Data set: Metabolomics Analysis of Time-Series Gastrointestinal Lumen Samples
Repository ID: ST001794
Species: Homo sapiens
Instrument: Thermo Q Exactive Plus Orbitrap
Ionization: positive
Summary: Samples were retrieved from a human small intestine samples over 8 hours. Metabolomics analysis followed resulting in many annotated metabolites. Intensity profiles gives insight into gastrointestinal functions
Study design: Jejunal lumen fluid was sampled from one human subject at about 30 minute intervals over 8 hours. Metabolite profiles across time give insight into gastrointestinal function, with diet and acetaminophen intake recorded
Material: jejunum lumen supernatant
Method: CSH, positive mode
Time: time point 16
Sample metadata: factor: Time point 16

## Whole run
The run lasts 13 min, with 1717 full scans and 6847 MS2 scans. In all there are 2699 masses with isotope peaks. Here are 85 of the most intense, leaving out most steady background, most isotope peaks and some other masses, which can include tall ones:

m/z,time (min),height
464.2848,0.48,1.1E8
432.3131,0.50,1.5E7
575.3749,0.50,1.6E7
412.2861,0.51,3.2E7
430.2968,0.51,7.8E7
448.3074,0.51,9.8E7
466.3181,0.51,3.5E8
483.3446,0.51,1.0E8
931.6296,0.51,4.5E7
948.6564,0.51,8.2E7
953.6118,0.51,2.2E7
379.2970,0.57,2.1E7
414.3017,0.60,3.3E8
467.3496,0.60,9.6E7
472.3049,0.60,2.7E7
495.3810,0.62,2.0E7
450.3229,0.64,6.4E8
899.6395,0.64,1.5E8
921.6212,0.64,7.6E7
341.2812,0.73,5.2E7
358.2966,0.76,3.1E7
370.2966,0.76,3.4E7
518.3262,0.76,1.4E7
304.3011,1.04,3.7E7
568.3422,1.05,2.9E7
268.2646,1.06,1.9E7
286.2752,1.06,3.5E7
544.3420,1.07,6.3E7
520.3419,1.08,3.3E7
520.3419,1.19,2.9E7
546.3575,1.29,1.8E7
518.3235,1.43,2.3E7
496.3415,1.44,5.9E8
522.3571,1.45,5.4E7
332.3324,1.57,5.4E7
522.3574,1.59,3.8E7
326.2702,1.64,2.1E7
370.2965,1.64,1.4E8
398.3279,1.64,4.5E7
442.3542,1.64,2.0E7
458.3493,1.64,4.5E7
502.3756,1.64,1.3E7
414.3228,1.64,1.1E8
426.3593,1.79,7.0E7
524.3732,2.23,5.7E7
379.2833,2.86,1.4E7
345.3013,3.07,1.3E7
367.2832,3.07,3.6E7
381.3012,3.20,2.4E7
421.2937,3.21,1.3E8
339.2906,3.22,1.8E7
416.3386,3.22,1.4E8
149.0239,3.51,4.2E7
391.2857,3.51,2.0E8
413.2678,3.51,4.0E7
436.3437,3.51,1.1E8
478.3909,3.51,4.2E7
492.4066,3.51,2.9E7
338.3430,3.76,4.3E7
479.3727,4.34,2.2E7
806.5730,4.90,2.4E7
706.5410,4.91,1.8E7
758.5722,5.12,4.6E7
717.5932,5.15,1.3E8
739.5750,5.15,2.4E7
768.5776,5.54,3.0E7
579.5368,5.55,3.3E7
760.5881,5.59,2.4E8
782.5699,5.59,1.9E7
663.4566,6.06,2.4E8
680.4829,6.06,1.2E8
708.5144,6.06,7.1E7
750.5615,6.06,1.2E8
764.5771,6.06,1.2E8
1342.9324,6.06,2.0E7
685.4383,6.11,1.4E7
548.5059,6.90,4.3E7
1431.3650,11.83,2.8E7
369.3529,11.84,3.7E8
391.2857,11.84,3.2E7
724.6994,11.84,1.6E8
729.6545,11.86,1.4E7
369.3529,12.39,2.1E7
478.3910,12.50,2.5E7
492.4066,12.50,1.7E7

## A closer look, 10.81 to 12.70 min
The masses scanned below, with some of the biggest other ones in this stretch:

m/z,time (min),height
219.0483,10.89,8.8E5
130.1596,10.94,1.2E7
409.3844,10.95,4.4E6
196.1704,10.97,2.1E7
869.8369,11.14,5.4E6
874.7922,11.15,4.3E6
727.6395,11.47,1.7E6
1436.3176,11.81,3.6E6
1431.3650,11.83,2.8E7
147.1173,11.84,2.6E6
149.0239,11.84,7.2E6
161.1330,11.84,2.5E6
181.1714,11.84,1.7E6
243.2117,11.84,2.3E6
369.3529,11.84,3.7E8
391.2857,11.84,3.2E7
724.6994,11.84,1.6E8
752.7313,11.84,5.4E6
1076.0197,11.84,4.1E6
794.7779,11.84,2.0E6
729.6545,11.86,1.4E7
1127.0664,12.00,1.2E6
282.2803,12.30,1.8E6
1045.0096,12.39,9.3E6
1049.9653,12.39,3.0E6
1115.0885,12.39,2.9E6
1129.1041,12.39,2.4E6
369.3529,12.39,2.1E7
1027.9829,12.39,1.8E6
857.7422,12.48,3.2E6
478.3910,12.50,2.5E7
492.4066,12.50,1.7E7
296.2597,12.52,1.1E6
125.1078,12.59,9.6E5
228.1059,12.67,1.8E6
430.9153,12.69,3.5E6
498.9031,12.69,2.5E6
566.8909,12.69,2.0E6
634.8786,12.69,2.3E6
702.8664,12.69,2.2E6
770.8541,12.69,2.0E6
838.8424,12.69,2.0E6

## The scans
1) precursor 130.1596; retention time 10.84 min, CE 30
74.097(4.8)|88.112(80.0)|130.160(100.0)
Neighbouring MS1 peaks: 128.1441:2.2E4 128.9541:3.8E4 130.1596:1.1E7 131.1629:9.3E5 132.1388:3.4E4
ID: Ion formula C8H20N+; adduct and structure open. (p = 1.00).
Peak assignments:
130.160 = precursor
88.112 = C5H14N+ loss of C3H6
74.097 = C4H12N+ loss of C4H8

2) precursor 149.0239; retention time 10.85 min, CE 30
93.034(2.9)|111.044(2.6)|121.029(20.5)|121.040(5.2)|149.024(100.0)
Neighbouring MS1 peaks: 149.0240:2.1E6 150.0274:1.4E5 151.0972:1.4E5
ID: Ion formula C8H5O3+; adduct and structure open. Possibly formed in the source. (p = 1.00).
Peak assignments:
149.024 = precursor
121.029 = C7H5O2+ loss of CO
93.034 = C6H5O+ loss of C2O2

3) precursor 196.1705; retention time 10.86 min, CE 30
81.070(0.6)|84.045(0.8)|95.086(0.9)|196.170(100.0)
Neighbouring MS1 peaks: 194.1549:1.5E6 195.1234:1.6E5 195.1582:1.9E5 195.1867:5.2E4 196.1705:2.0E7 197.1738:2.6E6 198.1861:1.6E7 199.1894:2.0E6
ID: Ion formula C12H22NO+; adduct and structure open. (p = 1.00).
Peak assignments:
196.170 = precursor
95.086 = C7H11+
84.045 = C4H6NO+
81.070 = C6H9+

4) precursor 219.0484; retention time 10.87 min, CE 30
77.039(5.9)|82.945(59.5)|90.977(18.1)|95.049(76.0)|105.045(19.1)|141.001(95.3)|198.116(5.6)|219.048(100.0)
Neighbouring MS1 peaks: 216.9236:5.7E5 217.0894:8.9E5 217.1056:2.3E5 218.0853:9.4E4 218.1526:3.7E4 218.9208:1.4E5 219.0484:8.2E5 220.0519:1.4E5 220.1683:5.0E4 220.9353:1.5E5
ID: Diphenylsulfone, O=S(=O)(c1ccccc1)c1ccccc1; C12H10O2S, [M+H]+. No standard was run. (p = 0.91). Class: Benzene and substituted derivatives.
Chance of each structure for C12H10O2S [M+H]+:
Diphenylsulfone, O=S(=O)(c1ccccc1)c1ccccc1: 0.91
not listed: 0.09
Peak assignments:
219.048 = precursor
141.001 = C6H5O2S+ loss of C6H6
95.049 = C6H7O+
77.039 = C6H5+ phenyl

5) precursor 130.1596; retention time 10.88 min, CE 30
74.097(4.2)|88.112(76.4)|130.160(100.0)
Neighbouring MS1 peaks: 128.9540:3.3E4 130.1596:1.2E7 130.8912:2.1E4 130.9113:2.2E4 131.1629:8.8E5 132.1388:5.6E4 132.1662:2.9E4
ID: Ion formula C8H20N+; adduct and structure open. (p = 1.00).
Peak assignments:
130.160 = precursor
88.112 = C5H14N+ loss of C3H6
74.097 = C4H12N+ loss of C4H8

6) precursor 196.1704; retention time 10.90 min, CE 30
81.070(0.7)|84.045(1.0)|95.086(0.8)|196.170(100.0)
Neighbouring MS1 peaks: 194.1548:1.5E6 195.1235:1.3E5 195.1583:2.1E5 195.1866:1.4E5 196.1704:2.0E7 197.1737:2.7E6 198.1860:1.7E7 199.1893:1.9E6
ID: Ion formula C12H22NO+; adduct and structure open. (p = 1.00).
Peak assignments:
196.170 = precursor
95.086 = C7H11+
84.045 = C4H6NO+
81.070 = C6H9+

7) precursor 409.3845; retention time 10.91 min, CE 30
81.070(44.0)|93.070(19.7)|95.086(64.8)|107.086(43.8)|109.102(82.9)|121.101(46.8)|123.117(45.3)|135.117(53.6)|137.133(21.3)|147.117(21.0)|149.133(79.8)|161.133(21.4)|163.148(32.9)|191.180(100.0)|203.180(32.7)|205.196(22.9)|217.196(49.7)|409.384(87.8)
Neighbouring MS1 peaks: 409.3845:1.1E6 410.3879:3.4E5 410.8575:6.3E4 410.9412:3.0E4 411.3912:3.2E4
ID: Ion formula C30H49+; adduct and structure open. (p = 1.00).
Peak assignments:
409.384 = precursor
217.196 = C16H25+
205.196 = C15H25+
203.180 = C15H23+
191.180 = C14H23+
163.148 = C12H19+
161.133 = C12H17+
149.133 = C11H17+
147.117 = C11H15+
137.133 = C10H17+
135.117 = C10H15+
123.117 = C9H15+
121.101 = C9H13+
109.102 = C8H13+
107.086 = C8H11+
95.086 = C7H11+
93.070 = C7H9+
81.070 = C6H9+

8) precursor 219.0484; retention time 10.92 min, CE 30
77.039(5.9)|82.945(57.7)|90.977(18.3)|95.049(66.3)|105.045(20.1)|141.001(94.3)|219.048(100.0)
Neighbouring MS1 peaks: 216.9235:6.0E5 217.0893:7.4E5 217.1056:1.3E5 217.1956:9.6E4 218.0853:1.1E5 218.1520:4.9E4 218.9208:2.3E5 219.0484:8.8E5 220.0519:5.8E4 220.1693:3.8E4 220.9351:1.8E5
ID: Diphenylsulfone, O=S(=O)(c1ccccc1)c1ccccc1; C12H10O2S, [M+H]+. No standard was run. (p = 0.91). Class: Benzene and substituted derivatives.
Chance of each structure for C12H10O2S [M+H]+:
Diphenylsulfone, O=S(=O)(c1ccccc1)c1ccccc1: 0.91
not listed: 0.09
Peak assignments:
219.048 = precursor
141.001 = C6H5O2S+ loss of C6H6
95.049 = C6H7O+
77.039 = C6H5+ phenyl

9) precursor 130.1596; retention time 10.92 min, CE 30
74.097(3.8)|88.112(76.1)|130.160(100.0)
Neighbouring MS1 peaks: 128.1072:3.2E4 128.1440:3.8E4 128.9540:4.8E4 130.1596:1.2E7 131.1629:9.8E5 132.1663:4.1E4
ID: Ion formula C8H20N+; adduct and structure open. (p = 1.00). Class: Organonitrogen compounds.
Peak assignments:
130.160 = precursor
88.112 = C5H14N+ loss of C3H6
74.097 = C4H12N+ loss of C4H8

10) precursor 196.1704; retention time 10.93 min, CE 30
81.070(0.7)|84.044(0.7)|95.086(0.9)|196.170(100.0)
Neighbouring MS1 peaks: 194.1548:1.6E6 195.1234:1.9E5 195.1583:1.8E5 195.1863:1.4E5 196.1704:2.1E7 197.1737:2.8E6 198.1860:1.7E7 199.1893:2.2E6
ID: Ion formula C12H22NO+; adduct and structure open. (p = 1.00).
Peak assignments:
196.170 = precursor
95.086 = C7H11+
84.044 = C4H6NO+
81.070 = C6H9+

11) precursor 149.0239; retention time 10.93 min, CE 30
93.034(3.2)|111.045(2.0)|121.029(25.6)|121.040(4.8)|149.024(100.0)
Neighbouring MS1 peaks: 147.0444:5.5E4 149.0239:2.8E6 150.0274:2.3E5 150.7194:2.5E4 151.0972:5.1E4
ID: Ion formula C8H5O3+; adduct and structure open. Possibly formed in the source. (p = 1.00).
Peak assignments:
149.024 = precursor
121.029 = C7H5O2+ loss of CO
93.034 = C6H5O+ loss of C2O2

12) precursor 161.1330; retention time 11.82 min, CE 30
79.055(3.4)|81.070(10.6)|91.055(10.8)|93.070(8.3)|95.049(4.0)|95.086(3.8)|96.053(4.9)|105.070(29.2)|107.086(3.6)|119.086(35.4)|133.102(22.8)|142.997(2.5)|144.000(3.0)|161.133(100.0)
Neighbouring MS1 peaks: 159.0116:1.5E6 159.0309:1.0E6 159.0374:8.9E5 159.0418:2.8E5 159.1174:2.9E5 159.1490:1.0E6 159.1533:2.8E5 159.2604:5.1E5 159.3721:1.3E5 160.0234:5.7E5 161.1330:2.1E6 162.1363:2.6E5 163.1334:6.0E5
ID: Ion formula C12H17+; adduct and structure open. (p = 0.99).
Peak assignments:
161.133 = precursor
133.102 = C10H13+ loss of C2H4
119.086 = C9H11+ loss of C3H6
107.086 = C8H11+ loss of C4H6
105.070 = C8H9+ loss of C4H8
95.086 = C7H11+ loss of C5H6
93.070 = C7H9+ loss of C5H8
91.055 = C7H7+ loss of C5H10
81.070 = C6H9+ loss of C6H8
79.055 = C6H7+ loss of C6H10

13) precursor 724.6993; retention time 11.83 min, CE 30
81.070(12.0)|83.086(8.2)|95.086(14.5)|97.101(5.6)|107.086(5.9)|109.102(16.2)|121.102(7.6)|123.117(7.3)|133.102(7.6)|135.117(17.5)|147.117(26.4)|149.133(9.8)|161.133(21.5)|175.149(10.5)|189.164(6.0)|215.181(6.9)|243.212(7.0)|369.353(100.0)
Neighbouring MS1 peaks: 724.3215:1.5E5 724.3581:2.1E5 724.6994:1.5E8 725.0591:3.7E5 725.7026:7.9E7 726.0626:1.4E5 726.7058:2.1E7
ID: cholesteryl ester; CE 22:1; C49H86O2; [M+NH4]+.
Peak assignments:
369.353 = C27H45+
243.212 = C18H27+
215.181 = C16H23+
189.164 = C14H21+
175.149 = C13H19+
161.133 = C12H17+
149.133 = C11H17+
147.117 = C11H15+
135.117 = C10H15+
133.102 = C10H13+
123.117 = C9H15+
121.102 = C9H13+
109.102 = C8H13+
107.086 = C8H11+
97.101 = C7H13+
95.086 = C7H11+
83.086 = C6H11+
81.070 = C6H9+

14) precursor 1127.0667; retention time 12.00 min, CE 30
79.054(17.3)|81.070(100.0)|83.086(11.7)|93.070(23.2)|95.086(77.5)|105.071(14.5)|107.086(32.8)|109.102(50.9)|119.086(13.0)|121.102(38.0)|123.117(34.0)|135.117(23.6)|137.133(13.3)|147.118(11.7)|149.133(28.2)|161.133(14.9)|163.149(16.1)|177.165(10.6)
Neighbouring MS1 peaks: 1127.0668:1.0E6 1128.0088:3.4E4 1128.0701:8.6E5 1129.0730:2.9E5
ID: Ion formula probably C80H136NO+. (p = 0.62).
Chance of each structure for C80H132O [M+NH4]+:
Dolichol-16, CC(C)=CCCC(C)=CCCC(C)=CCCC(C)=CCCC(C)=CCCC(C)=CCCC(C)=CCCC(C)=CCCC(C)=CCCC(C)=CCCC(C)=CCCC(C)=CCCC(C)=CCCC(C)=CCCC(C)=CCCC(C)CCO: 0.29
not listed: 0.71
Peak assignments:
177.165 = C13H21+
163.149 = C12H19+
161.133 = C12H17+
149.133 = C11H17+
147.118 = C11H15+
137.133 = C10H17+
135.117 = C10H15+
123.117 = C9H15+
121.102 = C9H13+
119.086 = C9H11+
109.102 = C8H13+
107.086 = C8H11+
105.071 = C8H9+
95.086 = C7H11+
93.070 = C7H9+
83.086 = C6H11+
81.070 = C6H9+
79.054 = C6H7+

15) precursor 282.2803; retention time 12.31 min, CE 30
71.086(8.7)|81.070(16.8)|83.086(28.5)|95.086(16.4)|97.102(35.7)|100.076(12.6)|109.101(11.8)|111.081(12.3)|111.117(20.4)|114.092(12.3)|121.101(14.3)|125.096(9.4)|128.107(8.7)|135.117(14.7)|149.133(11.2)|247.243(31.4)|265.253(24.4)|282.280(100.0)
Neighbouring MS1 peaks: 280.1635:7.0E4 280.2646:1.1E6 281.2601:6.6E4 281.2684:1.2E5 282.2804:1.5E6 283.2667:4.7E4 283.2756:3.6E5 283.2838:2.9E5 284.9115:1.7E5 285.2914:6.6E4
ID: [M+H]+ of FA 18:1 amide, C18H35NO; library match, given at the level the spectrum supports. Double-bond position and branching are not determined.
Peak assignments:
282.280 = precursor
265.253 = C18H33O+ loss of NH3
247.243 = C18H31+ loss of H2O + NH3
149.133 = C11H17+
135.117 = C10H15+
128.107 = C7H14NO+
125.096 = C8H13O+
121.101 = C9H13+
114.092 = C6H12NO+
111.117 = C8H15+
111.081 = C7H11O+
109.101 = C8H13+
100.076 = C5H10NO+
97.102 = C7H13+
95.086 = C7H11+
83.086 = C6H11+
81.070 = C6H9+

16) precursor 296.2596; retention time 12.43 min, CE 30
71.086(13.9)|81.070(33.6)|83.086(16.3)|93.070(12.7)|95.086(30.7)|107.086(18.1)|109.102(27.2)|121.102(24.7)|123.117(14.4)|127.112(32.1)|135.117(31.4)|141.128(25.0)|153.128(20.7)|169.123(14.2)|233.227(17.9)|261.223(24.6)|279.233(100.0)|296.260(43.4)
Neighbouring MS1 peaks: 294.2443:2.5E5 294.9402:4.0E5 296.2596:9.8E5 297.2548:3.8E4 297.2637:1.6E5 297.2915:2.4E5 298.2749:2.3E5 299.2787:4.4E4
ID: Ion formula C18H34NO2+; adduct and structure open. (p = 0.98).
Peak assignments:
296.260 = precursor
279.233 = C18H31O2+ loss of NH3
261.223 = C18H29O+ loss of H2O + NH3
233.227 = C17H29+ loss of CH5NO2
169.123 = C10H17O2+
153.128 = C10H17O+
141.128 = C9H17O+
135.117 = C10H15+
127.112 = C8H15O+
123.117 = C9H15+
121.102 = C9H13+
109.102 = C8H13+
107.086 = C8H11+
95.086 = C7H11+
93.070 = C7H9+
83.086 = C6H11+
81.070 = C6H9+
71.086 = C5H11+

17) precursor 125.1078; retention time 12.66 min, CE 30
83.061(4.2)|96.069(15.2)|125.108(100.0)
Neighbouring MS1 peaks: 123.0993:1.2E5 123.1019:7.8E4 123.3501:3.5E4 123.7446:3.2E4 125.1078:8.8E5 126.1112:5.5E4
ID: Ion formula C7H13N2+; adduct and structure open. (p = 0.99).
Peak assignments:
125.108 = precursor
83.061 = C4H7N2+ loss of C3H6

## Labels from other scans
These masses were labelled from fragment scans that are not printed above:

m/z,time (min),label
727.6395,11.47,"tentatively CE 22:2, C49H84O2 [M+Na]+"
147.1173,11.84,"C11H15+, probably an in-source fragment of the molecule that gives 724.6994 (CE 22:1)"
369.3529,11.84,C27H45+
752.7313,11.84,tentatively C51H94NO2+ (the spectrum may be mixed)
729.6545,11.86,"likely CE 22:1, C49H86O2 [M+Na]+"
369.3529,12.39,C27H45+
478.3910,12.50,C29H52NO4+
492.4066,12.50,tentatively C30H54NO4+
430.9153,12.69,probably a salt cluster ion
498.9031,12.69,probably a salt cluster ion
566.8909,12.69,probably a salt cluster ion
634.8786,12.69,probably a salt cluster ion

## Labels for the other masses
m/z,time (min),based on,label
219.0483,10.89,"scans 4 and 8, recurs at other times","Diphenylsulfone, C12H10O2S [M+H]+, usually a lab contaminant (perhaps background, or a peak's tail)"
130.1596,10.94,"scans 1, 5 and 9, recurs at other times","C8H20N+ (perhaps background, or a peak's tail)"
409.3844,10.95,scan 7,C30H49+
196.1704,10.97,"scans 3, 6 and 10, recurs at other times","C12H22NO+ (perhaps background, or a peak's tail)"
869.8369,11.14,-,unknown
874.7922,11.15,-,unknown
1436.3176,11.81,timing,probably [2M+Na]+ of the molecule that gives 724.6994 (CE 22:1)
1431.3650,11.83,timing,probably [2M+NH4]+ of the molecule that gives 724.6994 (CE 22:1)
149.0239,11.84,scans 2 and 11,C8H5O3+
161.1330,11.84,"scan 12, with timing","C12H17+, probably an in-source fragment of the molecule that gives 724.6994 (CE 22:1)"
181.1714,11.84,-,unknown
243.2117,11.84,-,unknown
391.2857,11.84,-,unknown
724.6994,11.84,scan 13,"CE 22:1, C49H86O2 [M+NH4]+"
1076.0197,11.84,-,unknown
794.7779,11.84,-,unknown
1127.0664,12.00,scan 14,tentatively C80H136NO+
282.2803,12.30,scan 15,"putatively FA 18:1 amide, C18H35NO [M+H]+, usually a lab contaminant"
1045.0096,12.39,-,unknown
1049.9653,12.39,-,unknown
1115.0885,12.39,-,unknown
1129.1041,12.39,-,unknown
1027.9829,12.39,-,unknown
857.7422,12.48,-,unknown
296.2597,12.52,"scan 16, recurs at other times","C18H34NO2+ (perhaps background, or a peak's tail)"
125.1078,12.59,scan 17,C7H13N2+
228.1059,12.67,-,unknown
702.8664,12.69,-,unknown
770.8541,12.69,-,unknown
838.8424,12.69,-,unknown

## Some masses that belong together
- At 11.84 min, 5 masses probably come from one molecule, CE 22:1 (C49H86O2): 724.6994 [M+NH4]+, 1436.3176 [2M+Na]+, 1431.3650 [2M+NH4]+, 147.1173 fragment and 161.1330 fragment.